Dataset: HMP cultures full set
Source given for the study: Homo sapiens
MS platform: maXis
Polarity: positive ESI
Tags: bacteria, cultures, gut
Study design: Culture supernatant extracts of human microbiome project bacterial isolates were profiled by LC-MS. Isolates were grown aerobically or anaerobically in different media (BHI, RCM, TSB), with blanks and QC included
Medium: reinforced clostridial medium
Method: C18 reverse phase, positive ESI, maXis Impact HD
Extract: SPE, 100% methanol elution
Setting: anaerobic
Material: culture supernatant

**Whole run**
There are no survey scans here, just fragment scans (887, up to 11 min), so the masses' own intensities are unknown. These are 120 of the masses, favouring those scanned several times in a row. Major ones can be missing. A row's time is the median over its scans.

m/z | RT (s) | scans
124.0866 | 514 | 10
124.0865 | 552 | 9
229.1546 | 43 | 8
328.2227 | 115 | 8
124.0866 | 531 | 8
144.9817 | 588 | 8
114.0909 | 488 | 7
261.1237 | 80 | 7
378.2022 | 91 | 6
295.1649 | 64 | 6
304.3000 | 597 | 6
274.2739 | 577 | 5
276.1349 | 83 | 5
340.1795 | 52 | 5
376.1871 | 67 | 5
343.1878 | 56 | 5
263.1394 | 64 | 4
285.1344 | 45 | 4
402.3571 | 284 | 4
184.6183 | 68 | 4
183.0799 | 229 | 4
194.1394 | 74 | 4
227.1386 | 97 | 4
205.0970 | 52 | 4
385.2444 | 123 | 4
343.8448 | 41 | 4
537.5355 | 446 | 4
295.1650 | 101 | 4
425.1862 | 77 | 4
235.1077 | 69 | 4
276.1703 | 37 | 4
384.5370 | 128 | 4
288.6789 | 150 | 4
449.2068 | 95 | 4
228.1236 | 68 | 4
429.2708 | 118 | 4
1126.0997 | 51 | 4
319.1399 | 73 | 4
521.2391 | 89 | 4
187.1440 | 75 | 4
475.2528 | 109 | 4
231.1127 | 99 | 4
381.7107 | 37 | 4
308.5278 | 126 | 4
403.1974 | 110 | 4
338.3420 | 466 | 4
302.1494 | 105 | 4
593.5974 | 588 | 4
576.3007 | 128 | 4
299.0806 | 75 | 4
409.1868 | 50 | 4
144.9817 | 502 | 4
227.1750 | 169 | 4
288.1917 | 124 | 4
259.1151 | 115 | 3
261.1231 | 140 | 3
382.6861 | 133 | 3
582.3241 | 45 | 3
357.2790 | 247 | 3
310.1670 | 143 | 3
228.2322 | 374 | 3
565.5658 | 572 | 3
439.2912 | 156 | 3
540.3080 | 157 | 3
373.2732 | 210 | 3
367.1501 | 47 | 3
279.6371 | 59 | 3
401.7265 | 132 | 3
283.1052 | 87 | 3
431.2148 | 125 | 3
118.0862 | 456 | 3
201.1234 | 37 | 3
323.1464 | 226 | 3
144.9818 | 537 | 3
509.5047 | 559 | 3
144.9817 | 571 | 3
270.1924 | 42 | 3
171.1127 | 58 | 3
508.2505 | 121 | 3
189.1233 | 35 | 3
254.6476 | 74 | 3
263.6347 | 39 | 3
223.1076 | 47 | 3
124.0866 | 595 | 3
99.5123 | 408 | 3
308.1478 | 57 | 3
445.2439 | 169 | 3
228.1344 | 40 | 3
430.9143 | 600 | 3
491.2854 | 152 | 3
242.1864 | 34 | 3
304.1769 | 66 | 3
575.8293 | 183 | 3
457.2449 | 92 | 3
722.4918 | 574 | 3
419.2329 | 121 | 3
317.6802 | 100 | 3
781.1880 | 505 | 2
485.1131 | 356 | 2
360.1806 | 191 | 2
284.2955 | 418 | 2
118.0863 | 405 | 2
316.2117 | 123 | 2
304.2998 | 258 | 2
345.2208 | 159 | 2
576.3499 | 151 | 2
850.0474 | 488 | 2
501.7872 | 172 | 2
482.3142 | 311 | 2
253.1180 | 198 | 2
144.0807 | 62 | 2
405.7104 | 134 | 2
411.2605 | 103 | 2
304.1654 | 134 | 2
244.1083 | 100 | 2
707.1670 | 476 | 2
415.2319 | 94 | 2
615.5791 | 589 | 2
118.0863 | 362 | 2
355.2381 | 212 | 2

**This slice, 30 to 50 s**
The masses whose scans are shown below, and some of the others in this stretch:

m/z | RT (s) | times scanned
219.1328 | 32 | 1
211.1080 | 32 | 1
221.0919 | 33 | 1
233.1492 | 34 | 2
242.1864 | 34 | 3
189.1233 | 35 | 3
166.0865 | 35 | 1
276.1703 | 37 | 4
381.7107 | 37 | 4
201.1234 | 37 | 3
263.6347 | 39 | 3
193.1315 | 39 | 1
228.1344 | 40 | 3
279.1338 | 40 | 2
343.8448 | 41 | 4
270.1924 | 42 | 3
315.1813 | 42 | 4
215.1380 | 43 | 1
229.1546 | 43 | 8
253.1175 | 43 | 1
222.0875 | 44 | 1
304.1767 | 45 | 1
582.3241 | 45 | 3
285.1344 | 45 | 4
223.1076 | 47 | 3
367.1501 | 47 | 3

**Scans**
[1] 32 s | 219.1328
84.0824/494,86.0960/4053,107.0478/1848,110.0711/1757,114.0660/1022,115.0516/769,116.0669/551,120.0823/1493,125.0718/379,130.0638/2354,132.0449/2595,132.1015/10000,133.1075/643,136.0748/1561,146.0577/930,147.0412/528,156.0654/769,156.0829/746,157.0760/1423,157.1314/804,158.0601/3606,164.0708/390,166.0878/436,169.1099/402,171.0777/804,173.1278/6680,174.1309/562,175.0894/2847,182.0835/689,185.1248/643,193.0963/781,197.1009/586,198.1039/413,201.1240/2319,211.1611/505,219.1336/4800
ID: [M+H]+ of C9H18N2O4; a weak lead is Serylleucine, CC(C)CC(NC(=O)C(N)CO)C(=O)O or something close to it. (p = 0.56). Likely class: Carboxylic acids and derivatives.
Annotated peaks:
- 86.0960 = C5H12N+
- 107.0478 = C7H7O+
- 130.0638 = C9H8N+
- 132.1015 = C6H14NO2+
- 136.0748 = C8H10NO+
- 156.0654 = C7H10NO3+
- 173.1278 = C8H17N2O2+
- 201.1240 = C9H17N2O3+
- 219.1336 = precursor

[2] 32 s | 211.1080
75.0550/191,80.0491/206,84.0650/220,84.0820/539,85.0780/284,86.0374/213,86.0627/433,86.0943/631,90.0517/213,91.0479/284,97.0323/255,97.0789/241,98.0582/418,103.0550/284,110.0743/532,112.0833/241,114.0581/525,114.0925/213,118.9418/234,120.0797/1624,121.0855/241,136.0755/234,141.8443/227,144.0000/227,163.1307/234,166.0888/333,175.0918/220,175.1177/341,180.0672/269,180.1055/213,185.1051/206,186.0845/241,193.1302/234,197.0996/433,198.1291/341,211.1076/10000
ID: Ion formula probably C10H15N2O3+.

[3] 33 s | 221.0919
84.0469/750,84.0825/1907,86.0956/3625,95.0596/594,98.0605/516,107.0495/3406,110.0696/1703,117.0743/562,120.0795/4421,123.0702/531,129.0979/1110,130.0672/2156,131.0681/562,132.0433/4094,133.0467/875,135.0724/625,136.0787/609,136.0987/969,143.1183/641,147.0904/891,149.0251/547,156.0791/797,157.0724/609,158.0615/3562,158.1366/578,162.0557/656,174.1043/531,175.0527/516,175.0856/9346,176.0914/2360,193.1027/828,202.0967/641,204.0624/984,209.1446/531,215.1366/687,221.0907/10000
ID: C11H13N2O3+; most likely C11H12N2O3 as [M+H]+. No structure assigned. A better scan would help confirm this. (p = 0.92).
Annotated peaks:
- 95.0596 = C5H7N2+
- 98.0605 = C5H8NO+
- 107.0495 = C7H7O+
- 120.0795 = C8H10N+
- 132.0433 = C8H6NO+
- 136.0987 = C8H12N2+•
- 147.0904 = C9H11N2+
- 162.0557 = C9H8NO2+
- 175.0856 = C10H11N2O+
- 221.0907 = precursor
Ranked candidates for C11H12N2O3 [M+H]+:
- Oxindolylalanine, NC(CC1C(=O)Nc2ccccc21)C(=O)O, p=0.47
- 2-(3-amino-2-oxo-3,4-dihydro-1H-quinolin-4-yl)acetic acid, NC1C(=O)Nc2ccccc2C1CC(=O)O, p=0.04
- not listed, p=0.49

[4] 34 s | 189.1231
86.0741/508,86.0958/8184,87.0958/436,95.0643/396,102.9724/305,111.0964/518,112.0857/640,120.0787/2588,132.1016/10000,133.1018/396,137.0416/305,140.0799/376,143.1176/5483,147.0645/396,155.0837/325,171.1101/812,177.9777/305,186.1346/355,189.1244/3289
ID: C8H17N2O3+; most likely C8H16N2O3 as [M+H]+. No structure assigned. (p = 0.93). Likely class: Carboxylic acids and derivatives. A better scan would help confirm this.
Annotated peaks:
- 86.0958 = C5H12N+
- 132.1016 = C6H14NO2+
- 143.1176 = C7H15N2O+
- 189.1244 = precursor
Ranked candidates for C8H16N2O3 [M+H]+:
- Gly-Ile, CCC(C)C(NC(=O)CN)C(=O)O, p=0.15
- not listed, p=0.85

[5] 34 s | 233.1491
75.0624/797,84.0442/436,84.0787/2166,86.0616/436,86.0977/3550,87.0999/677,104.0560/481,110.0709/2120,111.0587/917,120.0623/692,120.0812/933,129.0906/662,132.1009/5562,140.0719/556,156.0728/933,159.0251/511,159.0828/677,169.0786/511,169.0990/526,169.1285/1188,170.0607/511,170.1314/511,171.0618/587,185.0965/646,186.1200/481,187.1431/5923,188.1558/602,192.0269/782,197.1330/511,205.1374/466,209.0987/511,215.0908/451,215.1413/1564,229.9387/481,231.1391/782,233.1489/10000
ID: Ion formula C10H21N2O4+; adduct and structure open. A better scan would help confirm this.

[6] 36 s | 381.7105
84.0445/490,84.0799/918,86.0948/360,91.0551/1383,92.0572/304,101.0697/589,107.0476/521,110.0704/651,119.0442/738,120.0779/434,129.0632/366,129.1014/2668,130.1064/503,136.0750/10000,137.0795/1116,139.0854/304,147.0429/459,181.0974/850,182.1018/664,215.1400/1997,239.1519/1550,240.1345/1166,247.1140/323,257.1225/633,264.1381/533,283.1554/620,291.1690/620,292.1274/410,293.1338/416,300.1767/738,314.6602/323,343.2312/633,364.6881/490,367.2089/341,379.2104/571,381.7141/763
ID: Small ions: 101.0697 C4H9N2O+, 91.0551 C7H7+, 84.0799 C5H10N+. Formula: undetermined. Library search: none.

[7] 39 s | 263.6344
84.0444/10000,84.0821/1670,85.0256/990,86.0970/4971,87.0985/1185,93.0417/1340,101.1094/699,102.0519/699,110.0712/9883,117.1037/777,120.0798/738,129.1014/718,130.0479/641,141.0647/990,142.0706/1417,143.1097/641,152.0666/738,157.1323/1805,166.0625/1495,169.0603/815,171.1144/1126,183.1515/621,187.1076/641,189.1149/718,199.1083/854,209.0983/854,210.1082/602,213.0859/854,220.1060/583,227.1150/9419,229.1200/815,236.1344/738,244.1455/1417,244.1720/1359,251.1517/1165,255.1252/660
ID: Formula: undetermined. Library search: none.

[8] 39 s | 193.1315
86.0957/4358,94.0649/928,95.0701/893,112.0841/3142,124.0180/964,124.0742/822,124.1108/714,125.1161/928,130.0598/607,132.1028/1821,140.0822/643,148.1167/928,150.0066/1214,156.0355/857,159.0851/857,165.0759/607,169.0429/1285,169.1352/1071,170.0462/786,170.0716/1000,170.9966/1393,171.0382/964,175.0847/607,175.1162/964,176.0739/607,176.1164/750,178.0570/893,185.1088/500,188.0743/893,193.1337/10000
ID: Small ions: 132.1028 C6H14NO2+, 94.0649 C6H8N+, 86.0957 C5H12N+. Formula: undetermined. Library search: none.

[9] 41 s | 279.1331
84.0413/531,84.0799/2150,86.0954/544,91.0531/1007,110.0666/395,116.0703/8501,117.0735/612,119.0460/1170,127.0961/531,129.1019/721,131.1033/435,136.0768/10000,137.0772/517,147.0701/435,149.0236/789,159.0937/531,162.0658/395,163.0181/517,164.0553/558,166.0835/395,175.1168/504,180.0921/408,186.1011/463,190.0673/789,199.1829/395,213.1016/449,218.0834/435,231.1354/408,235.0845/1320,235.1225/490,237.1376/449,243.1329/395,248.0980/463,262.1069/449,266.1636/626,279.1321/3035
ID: Ion formula C14H19N2O4+; adduct and structure open. (p = 0.96). Likely class: Carboxylic acids and derivatives.
Annotated peaks:
- 84.0799 = C5H10N+
- 86.0954 = C5H12N+
- 91.0531 = C7H7+
- 116.0703 = C5H10NO2+
- 119.0460 = C3H7N2O3+
- 129.1019 = C6H13N2O+
- 149.0236 = C8H5O3+
- 213.1016 = C13H13N2O+
- 235.0845 = C12H13NO4+•
- 262.1069 = C14H16NO4+
- 279.1321 = precursor

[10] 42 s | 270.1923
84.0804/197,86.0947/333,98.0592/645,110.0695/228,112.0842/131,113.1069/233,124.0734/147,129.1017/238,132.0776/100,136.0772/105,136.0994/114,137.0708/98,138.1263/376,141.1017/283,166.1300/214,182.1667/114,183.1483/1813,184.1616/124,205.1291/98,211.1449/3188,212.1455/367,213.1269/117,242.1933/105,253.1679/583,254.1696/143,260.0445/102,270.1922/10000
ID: [M+H]+ of C12H23N5O2; a weak lead is cyclo(L-Leu-Arg), CC(C)CC1NC(=O)C(CCCNC(=N)N)NC1=O or something close to it. (p = 0.58). Likely class: Carboxylic acids and derivatives.
Annotated peaks:
- 84.0804 = C5H10N+
- 98.0592 = C5H8NO+
- 113.1069 = C6H13N2+
- 129.1017 = C6H13N2O+
- 138.1263 = C9H16N+
- 141.1017 = C7H13N2O+
- 183.1483 = C10H19N2O+
- 211.1449 = C11H19N2O2+
- 270.1922 = precursor

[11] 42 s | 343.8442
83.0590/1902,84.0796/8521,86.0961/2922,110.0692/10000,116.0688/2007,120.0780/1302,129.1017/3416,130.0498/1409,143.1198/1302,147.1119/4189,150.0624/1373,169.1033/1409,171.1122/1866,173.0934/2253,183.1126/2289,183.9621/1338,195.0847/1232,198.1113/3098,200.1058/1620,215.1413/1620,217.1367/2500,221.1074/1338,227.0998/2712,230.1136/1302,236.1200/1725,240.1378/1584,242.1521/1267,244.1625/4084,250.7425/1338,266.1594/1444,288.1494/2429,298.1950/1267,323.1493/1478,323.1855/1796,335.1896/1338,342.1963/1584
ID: Small ions: 130.0498 C5H8NO3+, 86.0961 C5H12N+, 84.0796 C5H10N+. Formula: undetermined. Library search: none.

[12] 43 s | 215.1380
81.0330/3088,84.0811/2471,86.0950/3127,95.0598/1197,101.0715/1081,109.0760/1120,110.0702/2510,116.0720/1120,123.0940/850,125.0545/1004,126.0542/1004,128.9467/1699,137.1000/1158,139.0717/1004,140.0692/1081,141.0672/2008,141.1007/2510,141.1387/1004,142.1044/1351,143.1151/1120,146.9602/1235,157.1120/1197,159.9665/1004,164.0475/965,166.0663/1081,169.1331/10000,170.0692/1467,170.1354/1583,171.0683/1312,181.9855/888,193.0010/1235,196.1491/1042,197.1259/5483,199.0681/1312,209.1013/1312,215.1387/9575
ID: Ion formula probably C10H19N2O3+.

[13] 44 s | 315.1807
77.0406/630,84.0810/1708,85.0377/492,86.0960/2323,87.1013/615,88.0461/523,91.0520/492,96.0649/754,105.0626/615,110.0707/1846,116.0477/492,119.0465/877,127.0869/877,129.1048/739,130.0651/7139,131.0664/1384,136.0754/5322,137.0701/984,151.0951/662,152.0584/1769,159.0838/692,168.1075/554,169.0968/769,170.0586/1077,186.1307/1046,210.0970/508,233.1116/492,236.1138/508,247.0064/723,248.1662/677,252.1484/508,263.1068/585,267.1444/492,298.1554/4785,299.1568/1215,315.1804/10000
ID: C17H23N4O2+; most likely C17H22N4O2 as [M+H]+. No structure assigned. A better scan would help confirm this. (p = 0.76).
Annotated peaks:
- 84.0810 = C5H10N+
- 86.0960 = C5H12N+
- 110.0707 = C5H8N3+
- 119.0465 = C6H5N3+•
- 127.0869 = C6H11N2O+
- 130.0651 = C9H8N+
- 136.0754 = C8H10NO+
- 137.0701 = C7H9N2O+
- 152.0584 = C7H8N2O2+•
- 169.0968 = C8H13N2O2+
- 170.0586 = C11H8NO+
- 252.1484 = C16H18N3+
- 298.1554 = C17H20N3O2+
- 315.1804 = precursor

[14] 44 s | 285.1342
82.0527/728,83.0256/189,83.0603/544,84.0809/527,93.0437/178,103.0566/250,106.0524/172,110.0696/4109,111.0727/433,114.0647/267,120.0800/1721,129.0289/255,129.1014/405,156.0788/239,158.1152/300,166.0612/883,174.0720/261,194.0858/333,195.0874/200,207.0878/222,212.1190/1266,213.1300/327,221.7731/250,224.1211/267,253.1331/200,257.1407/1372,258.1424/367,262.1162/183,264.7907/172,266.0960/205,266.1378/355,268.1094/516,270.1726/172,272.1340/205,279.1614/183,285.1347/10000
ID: Ion formula C15H17N4O2+; adduct and structure open. (p = 1.00). Likely class: Carboxylic acids and derivatives.
Annotated peaks:
- 83.0603 = C4H7N2+
- 84.0809 = C5H10N+
- 93.0437 = C5H5N2+
- 114.0647 = C4H8N3O+
- 120.0800 = C8H10N+
- 166.0612 = C7H8N3O2+
- 195.0874 = C8H11N4O2+
- 207.0878 = C9H11N4O2+
- 257.1407 = C14H17N4O+
- 268.1094 = C15H14N3O2+
- 285.1347 = precursor

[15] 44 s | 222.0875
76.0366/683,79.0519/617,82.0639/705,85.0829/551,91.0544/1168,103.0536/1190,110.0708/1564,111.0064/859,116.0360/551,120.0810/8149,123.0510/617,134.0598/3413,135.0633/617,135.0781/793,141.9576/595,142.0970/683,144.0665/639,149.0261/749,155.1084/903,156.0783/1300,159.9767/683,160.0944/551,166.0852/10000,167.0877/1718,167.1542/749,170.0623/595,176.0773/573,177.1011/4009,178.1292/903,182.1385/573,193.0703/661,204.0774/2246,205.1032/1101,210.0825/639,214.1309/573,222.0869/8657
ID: Ion formula probably C10H12N3O3+. This spectrum alone may not be enough to confirm it. (p = 0.54).
Annotated peaks:
- 82.0639 = C5H8N+
- 91.0544 = C7H7+
- 103.0536 = C8H7+
- 110.0708 = C5H8N3+
- 120.0810 = C8H10N+
- 134.0598 = C8H8NO+
- 166.0852 = C9H12NO2+
- 204.0774 = C10H10N3O2+
- 222.0869 = precursor

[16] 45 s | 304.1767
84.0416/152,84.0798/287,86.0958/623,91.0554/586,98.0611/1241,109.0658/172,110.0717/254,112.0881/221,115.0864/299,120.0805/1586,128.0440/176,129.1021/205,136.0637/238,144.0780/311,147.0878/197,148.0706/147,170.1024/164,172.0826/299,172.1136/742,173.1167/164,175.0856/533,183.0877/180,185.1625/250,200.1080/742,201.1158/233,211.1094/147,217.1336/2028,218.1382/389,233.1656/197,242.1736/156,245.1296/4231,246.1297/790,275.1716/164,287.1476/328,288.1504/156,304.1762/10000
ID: [M+H]+ of C15H21N5O2; probably N=C(N)NCCCC1NC(=O)C(Cc2ccccc2)NC1=O or a near isomer. (p = 0.76). Likely class: Carboxylic acids and derivatives.
Annotated peaks:
- 84.0798 = C5H10N+
- 86.0958 = C5H12N+
- 109.0658 = C7H9O+
- 110.0717 = C5H8N3+
- 115.0864 = C5H11N2O+
- 120.0805 = C8H10N+
- 128.0440 = C4H6N3O2+
- 129.1021 = C6H13N2O+
- 147.0878 = C4H11N4O2+
- 172.0826 = C5H10N5O2+
- 175.0856 = C10H11N2O+
- 183.0877 = C7H11N4O2+
- 200.1080 = C13H14NO+
- 217.1336 = C13H17N2O+
- 233.1656 = C14H21N2O+
- 245.1296 = C14H17N2O2+
- 287.1476 = C15H19N4O2+
- 304.1762 = precursor

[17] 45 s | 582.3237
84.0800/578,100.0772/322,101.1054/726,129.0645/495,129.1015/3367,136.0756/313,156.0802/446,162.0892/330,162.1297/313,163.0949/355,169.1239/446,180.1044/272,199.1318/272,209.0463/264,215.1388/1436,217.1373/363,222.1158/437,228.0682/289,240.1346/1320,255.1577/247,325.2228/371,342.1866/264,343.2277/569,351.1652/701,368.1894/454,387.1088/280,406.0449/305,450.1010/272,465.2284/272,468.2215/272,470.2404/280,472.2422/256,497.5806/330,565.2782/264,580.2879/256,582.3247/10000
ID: C26H44N7O8+; most likely C26H43N7O8 as [M+H]+. No structure assigned. A better scan would help confirm this. (p = 0.83).
Annotated peaks:
- 84.0800 = C5H10N+
- 129.1015 = C6H13N2O+
- 136.0756 = C8H10NO+
- 156.0802 = C11H10N+
- 199.1318 = C11H19O3+
- 215.1388 = C10H19N2O3+
- 222.1158 = C15H14N2+•
- 240.1346 = C11H18N3O3+
- 351.1652 = C16H23N4O5+
- 470.2404 = C24H32N5O5+
- 582.3247 = precursor
Ranked candidates for C26H43N7O8 [M+H]+:
- CC(C)C(NC(=O)C1CCCN1C(=O)C(CCCCN)NC(=O)C(CCC(N)=O)NC(=O)C1CCC(=O)N1)C(=O)O (in silico), p=0.17
- not listed, p=0.83

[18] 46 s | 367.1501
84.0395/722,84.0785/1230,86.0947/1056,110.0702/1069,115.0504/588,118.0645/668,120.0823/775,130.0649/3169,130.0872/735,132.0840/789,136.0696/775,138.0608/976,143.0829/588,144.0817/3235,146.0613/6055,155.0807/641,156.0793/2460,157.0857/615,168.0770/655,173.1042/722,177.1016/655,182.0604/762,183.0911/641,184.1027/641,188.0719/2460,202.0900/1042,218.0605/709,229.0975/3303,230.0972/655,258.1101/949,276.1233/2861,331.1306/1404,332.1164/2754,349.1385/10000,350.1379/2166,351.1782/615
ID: [M+H]+ of C17H22N2O7; probably 1-beta-D-Glucopyranosyl-L-tryptophan, NC(Cc1cn(C2OC(CO)C(O)C(O)C2O)c2ccccc12)C(=O)O or a near isomer. (p = 0.72).
Annotated peaks:
- 115.0504 = C4H7N2O2+
- 118.0645 = C8H8N+
- 130.0649 = C9H8N+
- 155.0807 = C7H11N2O2+
- 156.0793 = C11H10N+
- 157.0857 = C8H13O3+
- 177.1016 = C10H13N2O+
- 182.0604 = C12H8NO+
- 183.0911 = C12H11N2+
- 218.0605 = C15H8NO+
- 229.0975 = C13H13N2O2+
- 258.1101 = C15H16NO3+
- 276.1233 = C15H18NO4+
- 331.1306 = C17H19N2O5+
- 349.1385 = C17H21N2O6+
Ranked candidates for C17H22N2O7 [M+H]+:
- 1-beta-D-Glucopyranosyl-L-tryptophan, NC(Cc1cn(C2OC(CO)C(O)C(O)C2O)c2ccccc12)C(=O)O, p=0.18
- Tryptophan 2-C-mannoside, NC(Cc1c(C2OC(CO)C(O)C(O)C2O)[nH]c2ccccc12)C(=O)O, p=0.11
- not listed, p=0.71

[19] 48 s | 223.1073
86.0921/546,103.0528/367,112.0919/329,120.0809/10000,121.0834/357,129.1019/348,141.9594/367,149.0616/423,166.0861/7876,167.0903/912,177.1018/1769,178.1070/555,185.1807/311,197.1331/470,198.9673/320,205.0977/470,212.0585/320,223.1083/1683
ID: [M+H]+ of C11H14N2O3; probably Glycyl-phenylalanine, NCC(=O)NC(Cc1ccccc1)C(=O)O or a near isomer. (p = 0.89). Likely class: Carboxylic acids and derivatives.
Annotated peaks:
- 120.0809 = C8H10N+
- 166.0861 = C9H12NO2+
- 177.1018 = C10H13N2O+
- 205.0977 = C11H13N2O2+
- 223.1083 = precursor

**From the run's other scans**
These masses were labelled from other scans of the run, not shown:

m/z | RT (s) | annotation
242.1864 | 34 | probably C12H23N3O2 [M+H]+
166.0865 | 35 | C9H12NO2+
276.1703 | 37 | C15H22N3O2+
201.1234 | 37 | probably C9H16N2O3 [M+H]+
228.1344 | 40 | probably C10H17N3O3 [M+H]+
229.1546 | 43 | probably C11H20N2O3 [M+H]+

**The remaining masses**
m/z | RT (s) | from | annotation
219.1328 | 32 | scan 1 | tentatively Serylleucine or an isomer, C9H18N2O4 [M+H]+
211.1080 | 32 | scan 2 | tentatively C10H15N2O3+
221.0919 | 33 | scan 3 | probably C11H12N2O3 [M+H]+
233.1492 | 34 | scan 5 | probably C10H21N2O4+
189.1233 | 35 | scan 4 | probably C8H16N2O3 [M+H]+
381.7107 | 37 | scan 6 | not assigned
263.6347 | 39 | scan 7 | not assigned
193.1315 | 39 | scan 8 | not assigned
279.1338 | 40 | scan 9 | C14H19N2O4+
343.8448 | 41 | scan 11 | not assigned
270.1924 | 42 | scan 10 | tentatively cyclo(L-Leu-Arg) or an isomer, C12H23N5O2 [M+H]+
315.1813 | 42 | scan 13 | probably C17H22N4O2 [M+H]+
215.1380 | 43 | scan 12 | tentatively C10H19N2O3+
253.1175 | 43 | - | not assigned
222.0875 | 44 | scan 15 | tentatively C10H12N3O3+
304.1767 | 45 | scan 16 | likely N=C(N)NCCCC1NC(=O)C(Cc2ccccc2)NC1=O or an isomer, C15H21N5O2 [M+H]+
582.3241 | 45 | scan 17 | probably C26H43N7O8 [M+H]+
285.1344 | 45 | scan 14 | C15H17N4O2+
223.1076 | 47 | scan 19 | likely Glycyl-phenylalanine or an isomer, C11H14N2O3 [M+H]+
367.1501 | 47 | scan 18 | likely 1-beta-D-Glucopyranosyl-L-tryptophan or an isomer, C17H22N2O7 [M+H]+